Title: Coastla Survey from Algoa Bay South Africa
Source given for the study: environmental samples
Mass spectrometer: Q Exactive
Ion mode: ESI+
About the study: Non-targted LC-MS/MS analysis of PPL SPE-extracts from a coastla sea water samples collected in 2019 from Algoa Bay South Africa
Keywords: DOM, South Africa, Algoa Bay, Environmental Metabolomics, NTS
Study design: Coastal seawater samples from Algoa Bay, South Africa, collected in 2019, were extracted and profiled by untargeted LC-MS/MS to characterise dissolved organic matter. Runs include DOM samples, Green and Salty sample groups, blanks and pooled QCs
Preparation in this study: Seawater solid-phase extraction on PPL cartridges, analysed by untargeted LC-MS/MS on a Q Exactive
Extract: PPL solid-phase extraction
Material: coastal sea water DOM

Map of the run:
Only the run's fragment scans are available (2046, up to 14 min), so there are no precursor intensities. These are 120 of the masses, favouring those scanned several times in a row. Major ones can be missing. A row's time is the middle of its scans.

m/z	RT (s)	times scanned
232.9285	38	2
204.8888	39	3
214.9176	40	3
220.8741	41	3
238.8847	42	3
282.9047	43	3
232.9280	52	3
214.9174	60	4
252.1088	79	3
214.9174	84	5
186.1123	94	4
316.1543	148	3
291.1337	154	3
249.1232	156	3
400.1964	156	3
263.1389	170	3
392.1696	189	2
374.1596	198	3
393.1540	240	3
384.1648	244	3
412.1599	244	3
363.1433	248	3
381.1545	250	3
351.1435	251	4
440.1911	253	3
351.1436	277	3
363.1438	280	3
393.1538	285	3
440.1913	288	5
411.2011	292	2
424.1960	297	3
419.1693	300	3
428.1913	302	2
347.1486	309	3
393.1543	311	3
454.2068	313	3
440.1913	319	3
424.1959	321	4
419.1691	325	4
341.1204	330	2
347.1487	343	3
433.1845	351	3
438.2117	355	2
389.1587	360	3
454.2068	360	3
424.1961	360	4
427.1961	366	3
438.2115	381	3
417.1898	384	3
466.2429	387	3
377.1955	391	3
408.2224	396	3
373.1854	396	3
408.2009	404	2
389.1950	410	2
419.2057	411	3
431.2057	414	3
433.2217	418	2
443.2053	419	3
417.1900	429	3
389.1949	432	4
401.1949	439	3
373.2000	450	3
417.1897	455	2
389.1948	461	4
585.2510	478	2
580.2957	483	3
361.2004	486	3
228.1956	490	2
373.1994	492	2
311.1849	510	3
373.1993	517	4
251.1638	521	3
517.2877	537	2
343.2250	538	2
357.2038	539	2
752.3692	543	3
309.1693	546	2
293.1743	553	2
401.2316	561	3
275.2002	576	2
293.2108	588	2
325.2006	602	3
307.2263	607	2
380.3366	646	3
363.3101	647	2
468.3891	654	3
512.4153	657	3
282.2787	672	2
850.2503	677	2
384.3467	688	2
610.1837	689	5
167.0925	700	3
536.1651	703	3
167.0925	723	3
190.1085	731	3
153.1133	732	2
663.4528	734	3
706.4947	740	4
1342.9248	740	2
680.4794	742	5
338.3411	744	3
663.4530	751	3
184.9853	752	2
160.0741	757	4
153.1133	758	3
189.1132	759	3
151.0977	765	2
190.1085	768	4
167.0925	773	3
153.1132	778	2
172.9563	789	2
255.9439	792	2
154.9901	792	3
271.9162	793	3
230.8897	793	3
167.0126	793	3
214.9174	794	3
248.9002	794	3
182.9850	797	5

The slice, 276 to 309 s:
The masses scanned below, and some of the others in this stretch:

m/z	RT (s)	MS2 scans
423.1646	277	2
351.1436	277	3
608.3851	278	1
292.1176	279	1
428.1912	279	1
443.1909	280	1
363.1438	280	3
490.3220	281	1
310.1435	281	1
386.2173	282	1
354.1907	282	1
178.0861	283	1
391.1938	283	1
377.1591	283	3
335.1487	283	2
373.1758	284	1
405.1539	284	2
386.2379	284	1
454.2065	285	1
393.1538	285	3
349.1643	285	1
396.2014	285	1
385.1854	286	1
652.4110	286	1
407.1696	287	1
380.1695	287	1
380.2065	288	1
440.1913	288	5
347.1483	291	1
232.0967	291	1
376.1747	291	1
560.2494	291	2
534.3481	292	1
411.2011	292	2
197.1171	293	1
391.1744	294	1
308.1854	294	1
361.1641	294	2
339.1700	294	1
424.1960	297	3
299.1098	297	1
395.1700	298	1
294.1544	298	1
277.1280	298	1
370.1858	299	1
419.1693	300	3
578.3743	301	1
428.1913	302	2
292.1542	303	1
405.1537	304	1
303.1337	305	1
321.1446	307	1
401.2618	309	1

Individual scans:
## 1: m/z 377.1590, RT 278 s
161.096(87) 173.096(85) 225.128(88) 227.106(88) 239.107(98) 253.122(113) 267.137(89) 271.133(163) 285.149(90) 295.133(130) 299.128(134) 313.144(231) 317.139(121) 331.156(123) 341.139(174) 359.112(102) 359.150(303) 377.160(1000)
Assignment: Ion formula C20H25O7+; adduct and structure open.
Assigned peaks: m/z 161.096 C11H13O+; m/z 173.096 C12H13O+; m/z 225.128 C16H17O+; m/z 239.107 C16H15O2+; m/z 253.122 C17H17O2+; m/z 271.133 C17H19O3+; m/z 285.149 C18H21O3+ (loss of C2H4O4); m/z 295.133 C19H19O3+; m/z 299.128 C18H19O4+ (loss of C2H6O3); m/z 313.144 C19H21O4+ (loss of CH2O2 + H2O); m/z 317.139 C18H21O5+ (loss of C2H4O2); m/z 341.139 C20H21O5+ (loss of 2 H2O); m/z 359.150 C20H23O6+ (loss of H2O); m/z 377.160 precursor

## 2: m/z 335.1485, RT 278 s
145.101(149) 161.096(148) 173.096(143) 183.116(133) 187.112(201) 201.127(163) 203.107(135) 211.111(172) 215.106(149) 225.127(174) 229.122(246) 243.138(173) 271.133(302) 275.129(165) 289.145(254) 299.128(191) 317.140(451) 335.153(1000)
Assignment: Precursor loses 2 H2O to 299.128, CH2O2 to 289.145, C2H4O2 to 275.129, CH2O2 + H2O to 271.133. Low-mass fragments fit 173.096 C12H13O+, 145.101 C11H13+.

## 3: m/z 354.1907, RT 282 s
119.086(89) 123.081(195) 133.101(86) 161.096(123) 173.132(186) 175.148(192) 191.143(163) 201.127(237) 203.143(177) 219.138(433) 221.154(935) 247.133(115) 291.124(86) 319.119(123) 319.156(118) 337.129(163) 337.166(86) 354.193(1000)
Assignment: Ion formula C18H28NO6+; adduct and structure open.
Assigned peaks: m/z 119.086 C9H11+; m/z 123.081 C8H11O+; m/z 133.101 C10H13+; m/z 161.096 C11H13O+; m/z 173.132 C13H17+; m/z 175.148 C13H19+; m/z 191.143 C13H19O+; m/z 201.127 C14H17O+; m/z 203.143 C14H19O+; m/z 219.138 C14H19O2+; m/z 221.154 C14H21O2+; m/z 247.133 C15H19O3+; m/z 337.166 C18H25O6+ (loss of NH3); m/z 354.193 precursor

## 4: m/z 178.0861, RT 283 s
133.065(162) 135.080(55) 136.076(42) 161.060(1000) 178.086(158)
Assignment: Ion formula C10H12NO2+; adduct and structure open.
Assigned peaks: m/z 133.065 C9H9O+ (loss of CH3NO); m/z 136.076 C8H10NO+ (loss of C2H2O); m/z 161.060 C10H9O2+ (loss of NH3); m/z 178.086 precursor

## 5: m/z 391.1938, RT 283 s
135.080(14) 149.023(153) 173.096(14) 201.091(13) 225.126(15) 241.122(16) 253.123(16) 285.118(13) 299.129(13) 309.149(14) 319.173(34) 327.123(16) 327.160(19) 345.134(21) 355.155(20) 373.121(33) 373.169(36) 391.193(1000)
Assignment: C16H32NaO9+; most likely C16H32O9 as [M+Na]+. No structure assigned. This ion alone may not settle the call.
Assigned peaks: m/z 149.023 C8H5O3+; m/z 173.096 C12H13O+; m/z 201.091 C13H13O2+; m/z 285.118 C10H21O9+; m/z 319.173 C13H28NaO7+ (loss of C3H4O2); m/z 391.193 precursor

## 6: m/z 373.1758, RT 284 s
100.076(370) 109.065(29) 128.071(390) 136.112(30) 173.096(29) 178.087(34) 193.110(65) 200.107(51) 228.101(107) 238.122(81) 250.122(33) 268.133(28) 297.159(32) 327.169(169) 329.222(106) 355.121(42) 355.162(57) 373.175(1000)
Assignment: C20H25N2O5+; most likely C20H24N2O5 as [M+H]+. No structure assigned.
Assigned peaks: m/z 100.076 C5H10NO+; m/z 109.065 C7H9O+; m/z 128.071 C6H10NO2+; m/z 136.112 C9H14N+; m/z 173.096 C12H13O+; m/z 178.087 C10H12NO2+; m/z 193.110 C11H15NO2+•; m/z 200.107 C13H14NO+; m/z 228.101 C14H14NO2+; m/z 238.122 C16H16NO+; m/z 268.133 C17H18NO2+; m/z 297.159 C18H21N2O2+ (loss of C2H4O3); m/z 373.175 precursor

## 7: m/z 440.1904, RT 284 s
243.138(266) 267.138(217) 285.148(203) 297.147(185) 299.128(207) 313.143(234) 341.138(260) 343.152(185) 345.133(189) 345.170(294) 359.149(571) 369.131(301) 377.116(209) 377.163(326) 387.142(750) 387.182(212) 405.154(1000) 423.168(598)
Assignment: C21H30NO9+; most likely C21H26O9 as [M+NH4]+. No structure assigned.
Assigned peaks: m/z 243.138 C16H19O2+; m/z 267.138 C18H19O2+; m/z 285.148 C18H21O3+; m/z 299.128 C18H19O4+; m/z 345.133 C19H21O6+; m/z 345.170 C20H25O5+ (loss of CH5NO4); m/z 359.149 C20H23O6+; m/z 405.154 C21H25O8+ (loss of H2O + NH3)

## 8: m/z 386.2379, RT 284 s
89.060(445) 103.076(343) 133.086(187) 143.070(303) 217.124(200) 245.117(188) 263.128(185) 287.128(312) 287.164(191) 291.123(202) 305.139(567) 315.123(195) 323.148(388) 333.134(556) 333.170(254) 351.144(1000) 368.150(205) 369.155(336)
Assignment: Elutes with scan 5, and the two masses fit one molecule, C16H32O9, as [M+Na]+ there and [M+NH4]+ here. That would make the ion C16H36NO9+.

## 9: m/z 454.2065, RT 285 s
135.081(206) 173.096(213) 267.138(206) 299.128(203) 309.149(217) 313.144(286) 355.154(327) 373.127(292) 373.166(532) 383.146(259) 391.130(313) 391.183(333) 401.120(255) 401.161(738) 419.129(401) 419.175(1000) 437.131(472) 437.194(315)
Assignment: C22H32NO9+; most likely C22H28O9 as [M+NH4]+. No structure assigned.
Assigned peaks: m/z 173.096 C12H13O+; m/z 309.149 C20H21O3+; m/z 313.144 C19H21O4+; m/z 355.154 C21H23O5+; m/z 373.166 C21H25O6+; m/z 401.161 C22H25O7+ (loss of 2 H2O + NH3)

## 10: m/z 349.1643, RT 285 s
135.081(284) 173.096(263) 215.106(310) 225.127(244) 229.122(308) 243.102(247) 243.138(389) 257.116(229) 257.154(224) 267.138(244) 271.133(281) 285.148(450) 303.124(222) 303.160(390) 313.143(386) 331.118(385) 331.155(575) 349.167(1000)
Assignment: Ion formula C19H25O6+; adduct and structure open.
Assigned peaks: m/z 173.096 C12H13O+; m/z 215.106 C14H15O2+; m/z 225.127 C16H17O+; m/z 229.122 C15H17O2+; m/z 243.102 C15H15O3+; m/z 243.138 C16H19O2+; m/z 257.154 C17H21O2+ (loss of C2H4O4); m/z 267.138 C18H19O2+; m/z 271.133 C17H19O3+ (loss of C2H6O3); m/z 285.148 C18H21O3+ (loss of CH2O2 + H2O); m/z 303.124 C17H19O5+ (loss of C2H6O); m/z 303.160 C18H23O4+ (loss of CH2O2); m/z 313.143 C19H21O4+ (loss of 2 H2O); m/z 331.155 C19H23O5+ (loss of H2O); m/z 349.167 precursor

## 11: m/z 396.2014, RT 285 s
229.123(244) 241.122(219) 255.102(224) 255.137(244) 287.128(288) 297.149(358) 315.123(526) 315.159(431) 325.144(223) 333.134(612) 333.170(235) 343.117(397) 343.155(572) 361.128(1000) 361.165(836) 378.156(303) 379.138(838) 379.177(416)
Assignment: C20H30NO7+; most likely C20H26O7 as [M+NH4]+. No structure assigned.
Assigned peaks: m/z 229.123 C15H17O2+; m/z 287.128 C17H19O4+; m/z 297.149 C19H21O3+; m/z 315.123 C18H19O5+; m/z 315.159 C19H23O4+; m/z 325.144 C20H21O4+; m/z 333.134 C18H21O6+; m/z 333.170 C19H25O5+ (loss of CH5NO2); m/z 343.155 C20H23O5+ (loss of 2 H2O + NH3); m/z 361.165 C20H25O6+ (loss of H2O + NH3); m/z 379.177 C20H27O7+ (loss of NH3)

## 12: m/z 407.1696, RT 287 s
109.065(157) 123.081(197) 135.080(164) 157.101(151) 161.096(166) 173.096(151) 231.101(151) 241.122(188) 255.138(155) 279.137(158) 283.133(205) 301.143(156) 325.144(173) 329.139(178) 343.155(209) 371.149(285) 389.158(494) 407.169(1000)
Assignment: C21H27O8+; most likely C21H26O8 as [M+H]+. No structure assigned. A better scan would help confirm this.
Assigned peaks: m/z 109.065 C7H9O+; m/z 123.081 C8H11O+; m/z 157.101 C12H13+; m/z 161.096 C11H13O+; m/z 173.096 C12H13O+; m/z 255.138 C17H19O2+; m/z 283.133 C18H19O3+; m/z 301.143 C18H21O4+; m/z 325.144 C20H21O4+; m/z 329.139 C19H21O5+ (loss of C2H6O3); m/z 343.155 C20H23O5+ (loss of CH2O2 + H2O); m/z 371.149 C21H23O6+ (loss of 2 H2O); m/z 407.169 precursor

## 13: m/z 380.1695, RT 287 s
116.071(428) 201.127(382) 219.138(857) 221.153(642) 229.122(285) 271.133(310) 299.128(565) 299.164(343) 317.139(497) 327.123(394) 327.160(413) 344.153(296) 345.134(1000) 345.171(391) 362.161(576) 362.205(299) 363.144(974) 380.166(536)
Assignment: Ion formula C19H26NO7+; adduct and structure open.
Assigned peaks: m/z 201.127 C14H17O+; m/z 219.138 C14H19O2+; m/z 221.153 C14H21O2+; m/z 229.122 C15H17O2+; m/z 271.133 C17H19O3+; m/z 299.128 C18H19O4+; m/z 317.139 C18H21O5+ (loss of CH5NO2); m/z 327.123 C19H19O5+ (loss of 2 H2O + NH3); m/z 345.134 C19H21O6+ (loss of H2O + NH3); m/z 362.161 C19H24NO6+ (loss of H2O); m/z 363.144 C19H23O7+ (loss of NH3)

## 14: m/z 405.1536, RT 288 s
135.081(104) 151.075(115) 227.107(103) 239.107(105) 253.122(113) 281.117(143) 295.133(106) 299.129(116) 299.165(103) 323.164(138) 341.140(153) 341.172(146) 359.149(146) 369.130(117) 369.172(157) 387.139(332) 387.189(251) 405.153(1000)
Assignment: Comes out with scan 7, and the two masses fit one molecule, C21H26O9, as [M+NH4]+ there and [M+H-H2O]+ here. That would make the ion C21H25O8+.
Assigned peaks: m/z 151.075 C9H11O2+; m/z 227.107 C15H15O2+; m/z 239.107 C16H15O2+; m/z 253.122 C17H17O2+; m/z 281.117 C18H17O3+; m/z 295.133 C19H19O3+; m/z 299.129 C18H19O4+; m/z 299.165 C19H23O3+; m/z 341.140 C20H21O5+ (loss of CH2O2 + H2O); m/z 359.149 C20H23O6+ (loss of CH2O2); m/z 405.153 precursor

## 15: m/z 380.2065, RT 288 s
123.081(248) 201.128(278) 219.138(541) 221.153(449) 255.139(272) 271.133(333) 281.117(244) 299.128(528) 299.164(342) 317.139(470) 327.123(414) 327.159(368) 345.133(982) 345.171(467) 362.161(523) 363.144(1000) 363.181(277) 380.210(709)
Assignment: Ion formula C20H30NO6+; adduct and structure open.
Assigned peaks: m/z 123.081 C8H11O+; m/z 201.128 C14H17O+; m/z 219.138 C14H19O2+; m/z 255.139 C17H19O2+; m/z 271.133 C17H19O3+; m/z 281.117 C18H17O3+; m/z 299.128 C18H19O4+; m/z 317.139 C18H21O5+; m/z 327.159 C20H23O4+ (loss of 2 H2O + NH3); m/z 345.171 C20H25O5+ (loss of H2O + NH3); m/z 363.181 C20H27O6+ (loss of NH3); m/z 380.210 precursor

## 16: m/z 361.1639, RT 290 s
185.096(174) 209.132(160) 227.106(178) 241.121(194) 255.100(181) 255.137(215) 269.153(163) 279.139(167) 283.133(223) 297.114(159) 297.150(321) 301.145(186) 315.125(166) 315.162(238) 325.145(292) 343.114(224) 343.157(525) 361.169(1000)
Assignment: Precursor loses 2 H2O to 325.145, CH2O2 + H2O to 297.150.

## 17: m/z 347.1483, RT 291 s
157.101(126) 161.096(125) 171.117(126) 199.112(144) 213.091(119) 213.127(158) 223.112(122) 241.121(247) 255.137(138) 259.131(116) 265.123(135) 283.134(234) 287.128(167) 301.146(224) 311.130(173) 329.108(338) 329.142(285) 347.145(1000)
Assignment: Precursor loses C2H4O2 to 287.128, CH2O2 + H2O to 283.134, C6H8O6 to 171.117. Low-mass fragments fit 157.101 C12H13+.

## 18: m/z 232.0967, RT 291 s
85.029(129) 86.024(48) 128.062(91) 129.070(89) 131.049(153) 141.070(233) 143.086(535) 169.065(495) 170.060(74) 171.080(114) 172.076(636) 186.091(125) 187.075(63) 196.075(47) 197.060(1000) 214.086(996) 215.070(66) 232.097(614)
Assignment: Ion formula C13H14NO3+; adduct and structure open.
Assigned peaks: m/z 85.029 C4H5O2+; m/z 86.024 C3H4NO2+; m/z 129.070 C10H9+; m/z 131.049 C9H7O+; m/z 141.070 C11H9+ (loss of C2H5NO3); m/z 143.086 C11H11+ (loss of C2H3NO3); m/z 169.065 C12H9O+ (loss of CH5NO2); m/z 170.060 C11H8NO+ (loss of C2H6O2); m/z 171.080 C12H11O+ (loss of CH3NO2); m/z 172.076 C11H10NO+ (loss of C2H4O2); m/z 186.091 C12H12NO+ (loss of CH2O2); m/z 187.075 C12H11O2+ (loss of CH3NO); m/z 196.075 C13H10NO+ (loss of 2 H2O); m/z 197.060 C13H9O2+ (loss of H2O + NH3); m/z 214.086 C13H12NO2+ (loss of H2O); m/z 215.070 C13H11O3+ (loss of NH3); m/z 232.097 precursor

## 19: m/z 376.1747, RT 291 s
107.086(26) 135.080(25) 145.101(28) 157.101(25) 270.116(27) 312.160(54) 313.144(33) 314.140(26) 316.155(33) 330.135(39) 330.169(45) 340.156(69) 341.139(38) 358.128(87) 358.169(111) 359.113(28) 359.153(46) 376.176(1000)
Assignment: Tentative composition C20H26NO6+.
Assigned peaks: m/z 107.086 C8H11+; m/z 145.101 C11H13+; m/z 157.101 C12H13+; m/z 312.160 C19H22NO3+ (loss of CH2O2 + H2O); m/z 313.144 C19H21O4+ (loss of CH5NO2); m/z 314.140 C18H20NO4+ (loss of C2H6O2); m/z 316.155 C18H22NO4+ (loss of C2H4O2); m/z 340.156 C20H22NO4+ (loss of 2 H2O); m/z 341.139 C20H21O5+ (loss of H2O + NH3); m/z 376.176 precursor

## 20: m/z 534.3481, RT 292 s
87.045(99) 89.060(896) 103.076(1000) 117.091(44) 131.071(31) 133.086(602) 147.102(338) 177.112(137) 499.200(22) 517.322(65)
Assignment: [M+NH4]+ of C23H48O12, probably COCCOCCOCCOCCOCCOCCOCCOCCOCCOCCOCCO. Class: Organooxygen compounds.
Assigned peaks: m/z 87.045 C4H7O2+; m/z 89.060 C4H9O2+; m/z 103.076 C5H11O2+ (piece *CCOCCOC); m/z 117.091 C6H13O2+; m/z 133.086 C6H13O3+; m/z 147.102 C7H15O3+ (piece *CCOCCOCCOC); m/z 177.112 C8H17O4+; m/z 517.322 C23H49O12+ (loss of NH3)
Possible structures for C23H48O12 [M+NH4]+ (probability): 0.77 COCCOCCOCCOCCOCCOCCOCCOCCOCCOCCOCCO; 0.23 something else

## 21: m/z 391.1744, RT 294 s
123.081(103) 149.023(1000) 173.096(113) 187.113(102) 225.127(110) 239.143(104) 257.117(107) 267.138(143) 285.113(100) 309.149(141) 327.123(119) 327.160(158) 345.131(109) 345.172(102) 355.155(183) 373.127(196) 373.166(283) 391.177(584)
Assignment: Ion formula C21H27O7+; adduct and structure open.
Assigned peaks: m/z 123.081 C8H11O+; m/z 149.023 C8H5O3+; m/z 173.096 C12H13O+; m/z 187.113 C13H15O+; m/z 225.127 C16H17O+; m/z 239.143 C17H19O+; m/z 257.117 C16H17O3+; m/z 267.138 C18H19O2+; m/z 285.113 C17H17O4+; m/z 309.149 C20H21O3+; m/z 327.123 C19H19O5+; m/z 327.160 C20H23O4+ (loss of CH2O2 + H2O); m/z 355.155 C21H23O5+ (loss of 2 H2O); m/z 373.166 C21H25O6+ (loss of H2O); m/z 391.177 precursor

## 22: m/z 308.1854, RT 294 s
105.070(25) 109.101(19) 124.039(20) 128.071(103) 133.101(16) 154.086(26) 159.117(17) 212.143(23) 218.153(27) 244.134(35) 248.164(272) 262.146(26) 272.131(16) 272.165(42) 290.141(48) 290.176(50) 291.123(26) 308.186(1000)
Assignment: C17H26NO4+; most likely C17H25NO4 as [M+H]+. No structure assigned.
Assigned peaks: m/z 105.070 C8H9+; m/z 109.101 C8H13+; m/z 124.039 C6H6NO2+; m/z 128.071 C6H10NO2+; m/z 133.101 C10H13+; m/z 154.086 C8H12NO2+; m/z 159.117 C12H15+; m/z 212.143 C15H18N+; m/z 244.134 C15H18NO2+; m/z 248.164 C15H22NO2+ (loss of C2H4O2); m/z 272.165 C17H22NO2+ (loss of 2 H2O); m/z 290.176 C17H24NO3+ (loss of H2O); m/z 308.186 precursor

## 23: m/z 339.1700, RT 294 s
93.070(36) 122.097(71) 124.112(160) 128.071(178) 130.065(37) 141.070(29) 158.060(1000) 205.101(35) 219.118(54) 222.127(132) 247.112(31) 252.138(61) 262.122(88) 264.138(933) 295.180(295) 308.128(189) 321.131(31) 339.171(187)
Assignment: C20H23N2O3+; most likely C20H22N2O3 as [M+H]+. No structure assigned.
Assigned peaks: m/z 122.097 C8H12N+; m/z 124.112 C8H14N+; m/z 128.071 C6H10NO2+; m/z 158.060 C10H8NO+; m/z 219.118 C17H15+; m/z 222.127 C16H16N+; m/z 252.138 C17H18NO+ (loss of C3H5NO2); m/z 262.122 C18H16NO+ (loss of C2H7NO2); m/z 264.138 C18H18NO+ (loss of C2H5NO2); m/z 295.180 C19H23N2O+ (loss of CO2); m/z 308.128 C19H18NO3+ (loss of CH5N); m/z 339.171 precursor

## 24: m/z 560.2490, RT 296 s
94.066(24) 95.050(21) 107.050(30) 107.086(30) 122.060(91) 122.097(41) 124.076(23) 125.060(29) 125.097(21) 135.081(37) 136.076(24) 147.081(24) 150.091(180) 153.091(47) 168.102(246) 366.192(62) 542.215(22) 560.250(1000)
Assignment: Candidate ion formulas, none certain: C29H38NO10+, score 0.79. If C29H38NO10+: assigned product ions: 366.192 C19H28NO6+, 168.102 C9H14NO2+, 153.091 C9H13O2+, 150.091 C9H12NO+, 147.081 C10H11O+, 125.097 C8H13O+, 125.060 C7H9O2+, 107.086 C8H11+, 107.050 C7H7O+, 95.050 C6H7O+.

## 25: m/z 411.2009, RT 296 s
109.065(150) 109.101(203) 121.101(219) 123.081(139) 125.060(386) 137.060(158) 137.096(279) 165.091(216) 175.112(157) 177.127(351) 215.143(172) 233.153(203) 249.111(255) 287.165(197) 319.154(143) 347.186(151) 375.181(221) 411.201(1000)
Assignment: Tentative composition C21H31O8+.
Assigned peaks: m/z 109.065 C7H9O+; m/z 109.101 C8H13+; m/z 121.101 C9H13+; m/z 123.081 C8H11O+; m/z 125.060 C7H9O2+; m/z 137.060 C8H9O2+; m/z 137.096 C9H13O+; m/z 165.091 C10H13O2+; m/z 175.112 C12H15O+; m/z 177.127 C12H17O+; m/z 215.143 C15H19O+; m/z 233.153 C15H21O2+; m/z 287.165 C18H23O3+; m/z 319.154 C18H23O5+ (loss of C3H8O3); m/z 347.186 C20H27O5+ (loss of CH2O2 + H2O); m/z 375.181 C21H27O6+ (loss of 2 H2O); m/z 411.201 precursor

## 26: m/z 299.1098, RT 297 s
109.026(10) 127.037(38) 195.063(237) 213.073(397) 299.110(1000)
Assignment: [M+Na]+ of C12H20O7, probably 3R-[3R-(3R-Hydroxybutyryloxy)-butyryloxy)buteric acid, CC(O)CC(=O)OC(C)CC(=O)OC(C)CC(=O)O.
Assigned peaks: m/z 127.037 C4H8NaO3+; m/z 195.063 C8H12NaO4+; m/z 213.073 C8H14NaO5+ (loss of C4H6O2); m/z 299.110 precursor
Possible structures for C12H20O7 [M+Na]+ (probability): 0.71 3R-[3R-(3R-Hydroxybutyryloxy)-butyryloxy)buteric acid, CC(O)CC(=O)OC(C)CC(=O)OC(C)CC(=O)O; 0.29 something else

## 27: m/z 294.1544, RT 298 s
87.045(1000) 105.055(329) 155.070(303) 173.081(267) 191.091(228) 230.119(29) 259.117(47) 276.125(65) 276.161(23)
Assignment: Comes out with scan 26, and the two masses fit one molecule, C12H20O7, as [M+Na]+ there and [M+NH4]+ here. Tentatively 3R-[3R-(3R-Hydroxybutyryloxy)-butyryloxy)buteric acid, CC(O)CC(=O)OC(C)CC(=O)OC(C)CC(=O)O (C12H20O7, [M+NH4]+). Class: Carboxylic acids and derivatives.
Assigned peaks: m/z 87.045 C4H7O2+; m/z 105.055 C4H9O3+; m/z 155.070 C8H11O3+; m/z 173.081 C8H13O4+; m/z 191.091 C8H15O5+
Possible structures for C12H20O7 [M+NH4]+ (probability): 0.70 3R-[3R-(3R-Hydroxybutyryloxy)-butyryloxy)buteric acid, CC(O)CC(=O)OC(C)CC(=O)OC(C)CC(=O)O; 0.30 something else

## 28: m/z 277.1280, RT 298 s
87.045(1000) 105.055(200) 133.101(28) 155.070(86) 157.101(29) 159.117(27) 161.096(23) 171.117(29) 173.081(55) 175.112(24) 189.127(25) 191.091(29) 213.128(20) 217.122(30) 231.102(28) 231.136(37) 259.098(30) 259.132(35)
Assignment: Comes out with scan 26, and together they fit one molecule, C12H20O7, as [M+Na]+ there and [M+H]+ here. That would make the ion C12H21O7+.
Assigned peaks: m/z 87.045 C4H7O2+; m/z 105.055 C4H9O3+; m/z 155.070 C8H11O3+; m/z 173.081 C8H13O4+
Possible structures (probability): 0.43 3R-[3R-(3R-Hydroxybutyryloxy)-butyryloxy)buteric acid, CC(O)CC(=O)OC(C)CC(=O)OC(C)CC(=O)O as [M+H]+; 0.04 CC(O)CC(=O)OCC(O)C(O)COC(=O)CC(C)O as [M+H-H2O]+; 0.53 something else

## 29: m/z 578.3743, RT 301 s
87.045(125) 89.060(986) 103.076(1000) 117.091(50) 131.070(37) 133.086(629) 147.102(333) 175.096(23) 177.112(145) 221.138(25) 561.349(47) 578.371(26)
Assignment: [M+NH4]+ of C25H52O13, probably COCCOCCOCCOCCOCCOCCOCCOCCOCCOCCOCCOCCO. Class: Organooxygen compounds.
Assigned peaks: m/z 87.045 C4H7O2+; m/z 89.060 C4H9O2+; m/z 103.076 C5H11O2+ (piece *CCOCCOC); m/z 117.091 C6H13O2+; m/z 133.086 C6H13O3+; m/z 147.102 C7H15O3+ (piece *CCOCCOCCOC); m/z 177.112 C8H17O4+; m/z 561.349 C25H53O13+ (loss of NH3); m/z 578.371 precursor
Possible structures for C25H52O13 [M+NH4]+ (probability): 0.70 COCCOCCOCCOCCOCCOCCOCCOCCOCCOCCOCCOCCO; 0.30 something else

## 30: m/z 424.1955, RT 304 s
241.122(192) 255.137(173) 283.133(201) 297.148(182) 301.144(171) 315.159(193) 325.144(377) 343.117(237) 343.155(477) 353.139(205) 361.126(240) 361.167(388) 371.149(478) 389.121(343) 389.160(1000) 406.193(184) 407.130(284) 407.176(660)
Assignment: C21H30NO8+; most likely C21H26O8 as [M+NH4]+. No structure assigned.
Assigned peaks: m/z 241.122 C16H17O2+; m/z 283.133 C18H19O3+; m/z 297.148 C19H21O3+; m/z 301.144 C18H21O4+; m/z 315.159 C19H23O4+; m/z 325.144 C20H21O4+; m/z 343.155 C20H23O5+; m/z 353.139 C21H21O5+; m/z 371.149 C21H23O6+ (loss of 2 H2O + NH3); m/z 389.160 C21H25O7+ (loss of H2O + NH3)

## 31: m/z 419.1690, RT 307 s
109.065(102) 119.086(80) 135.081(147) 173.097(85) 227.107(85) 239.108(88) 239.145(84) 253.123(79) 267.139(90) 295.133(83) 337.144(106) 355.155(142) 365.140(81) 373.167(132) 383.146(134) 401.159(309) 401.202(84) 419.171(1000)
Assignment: C22H27O8+; most likely C22H26O8 as [M+H]+. No structure assigned.
Assigned peaks: m/z 109.065 C7H9O+; m/z 119.086 C9H11+; m/z 173.097 C12H13O+; m/z 227.107 C15H15O2+; m/z 239.108 C16H15O2+; m/z 253.123 C17H17O2+; m/z 267.139 C18H19O2+; m/z 295.133 C19H19O3+; m/z 337.144 C21H21O4+; m/z 355.155 C21H23O5+ (loss of CH2O2 + H2O); m/z 419.171 precursor

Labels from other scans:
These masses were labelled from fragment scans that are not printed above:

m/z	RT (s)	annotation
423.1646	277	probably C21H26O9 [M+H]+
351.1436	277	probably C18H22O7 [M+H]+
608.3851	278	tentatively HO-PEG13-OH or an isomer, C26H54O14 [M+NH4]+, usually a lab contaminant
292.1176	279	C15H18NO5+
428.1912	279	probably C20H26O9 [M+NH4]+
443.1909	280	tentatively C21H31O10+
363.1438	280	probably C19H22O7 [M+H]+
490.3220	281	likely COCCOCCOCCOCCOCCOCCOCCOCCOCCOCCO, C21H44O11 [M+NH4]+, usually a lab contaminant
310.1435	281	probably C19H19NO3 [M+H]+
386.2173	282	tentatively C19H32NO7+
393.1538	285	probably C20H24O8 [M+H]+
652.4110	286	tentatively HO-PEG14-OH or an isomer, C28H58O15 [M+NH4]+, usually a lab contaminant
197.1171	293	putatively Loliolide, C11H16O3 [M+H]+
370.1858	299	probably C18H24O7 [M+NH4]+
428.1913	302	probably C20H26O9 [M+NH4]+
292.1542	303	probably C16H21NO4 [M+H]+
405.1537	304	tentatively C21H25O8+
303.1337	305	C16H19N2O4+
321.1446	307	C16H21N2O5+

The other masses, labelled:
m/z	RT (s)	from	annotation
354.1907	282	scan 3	C18H28NO6+
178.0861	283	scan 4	C10H12NO2+
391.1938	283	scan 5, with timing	probably [M+Na]+ of the molecule that gives 386.2379 (C16H32O9)
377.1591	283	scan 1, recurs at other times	C20H25O7+ (perhaps background, or a peak's tail)
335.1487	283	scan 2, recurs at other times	no label (perhaps background, or a peak's tail)
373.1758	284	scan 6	probably C20H24N2O5 [M+H]+
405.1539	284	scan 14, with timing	probably [M+H-H2O]+ of the molecule that gives 440.1913 (C21H26O9)
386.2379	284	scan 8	probably C16H32O9 [M+NH4]+ (the spectrum may be mixed)
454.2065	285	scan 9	probably C22H28O9 [M+NH4]+
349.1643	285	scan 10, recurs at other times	C19H25O6+ (perhaps background, or a peak's tail)
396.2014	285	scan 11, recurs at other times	probably C20H26O7 [M+NH4]+ (perhaps background, or a peak's tail)
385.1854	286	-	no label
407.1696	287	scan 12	probably C21H26O8 [M+H]+
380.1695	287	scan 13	C19H26NO7+
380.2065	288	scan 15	C20H30NO6+
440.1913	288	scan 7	probably C21H26O9 [M+NH4]+
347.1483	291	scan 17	no label
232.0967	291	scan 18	C13H14NO3+
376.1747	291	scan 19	tentatively C20H26NO6+
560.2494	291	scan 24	no label
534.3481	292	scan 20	likely COCCOCCOCCOCCOCCOCCOCCOCCOCCOCCOCCO, C23H48O12 [M+NH4]+, usually a lab contaminant
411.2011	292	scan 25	tentatively C21H31O8+
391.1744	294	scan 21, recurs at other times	C21H27O7+ (perhaps background, or a peak's tail)
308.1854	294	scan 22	probably C17H25NO4 [M+H]+
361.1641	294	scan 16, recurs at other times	no label (perhaps background, or a peak's tail)
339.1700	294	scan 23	probably C20H22N2O3 [M+H]+
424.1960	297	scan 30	probably C21H26O8 [M+NH4]+
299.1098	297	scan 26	likely 3R-[3R-(3R-Hydroxybutyryloxy)-butyryloxy)buteric acid, C12H20O7 [M+Na]+
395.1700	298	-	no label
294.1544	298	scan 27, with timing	probably [M+NH4]+ of the molecule that gives 299.1098 (C12H20O7)
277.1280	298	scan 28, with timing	probably [M+H]+ of the molecule that gives 299.1098 (C12H20O7)
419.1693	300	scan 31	probably C22H26O8 [M+H]+
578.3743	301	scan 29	likely COCCOCCOCCOCCOCCOCCOCCOCCOCCOCCOCCOCCO, C25H52O13 [M+NH4]+, usually a lab contaminant
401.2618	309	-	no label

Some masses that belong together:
- At 284 s, 2 masses probably come from one molecule, C16H32O9: 386.2379 [M+NH4]+ and 391.1938 [M+Na]+.
- At 288 s, 2 masses probably come from one molecule, C21H26O9: 440.1913 [M+NH4]+ and 405.1539 [M+H-H2O]+.
- At 297 s, 3 masses probably come from one molecule, likely 3R-[3R-(3R-Hydroxybutyryloxy)-butyryloxy)buteric acid (C12H20O7): 299.1098 [M+Na]+, 277.1280 [M+H]+ and 294.1544 [M+NH4]+.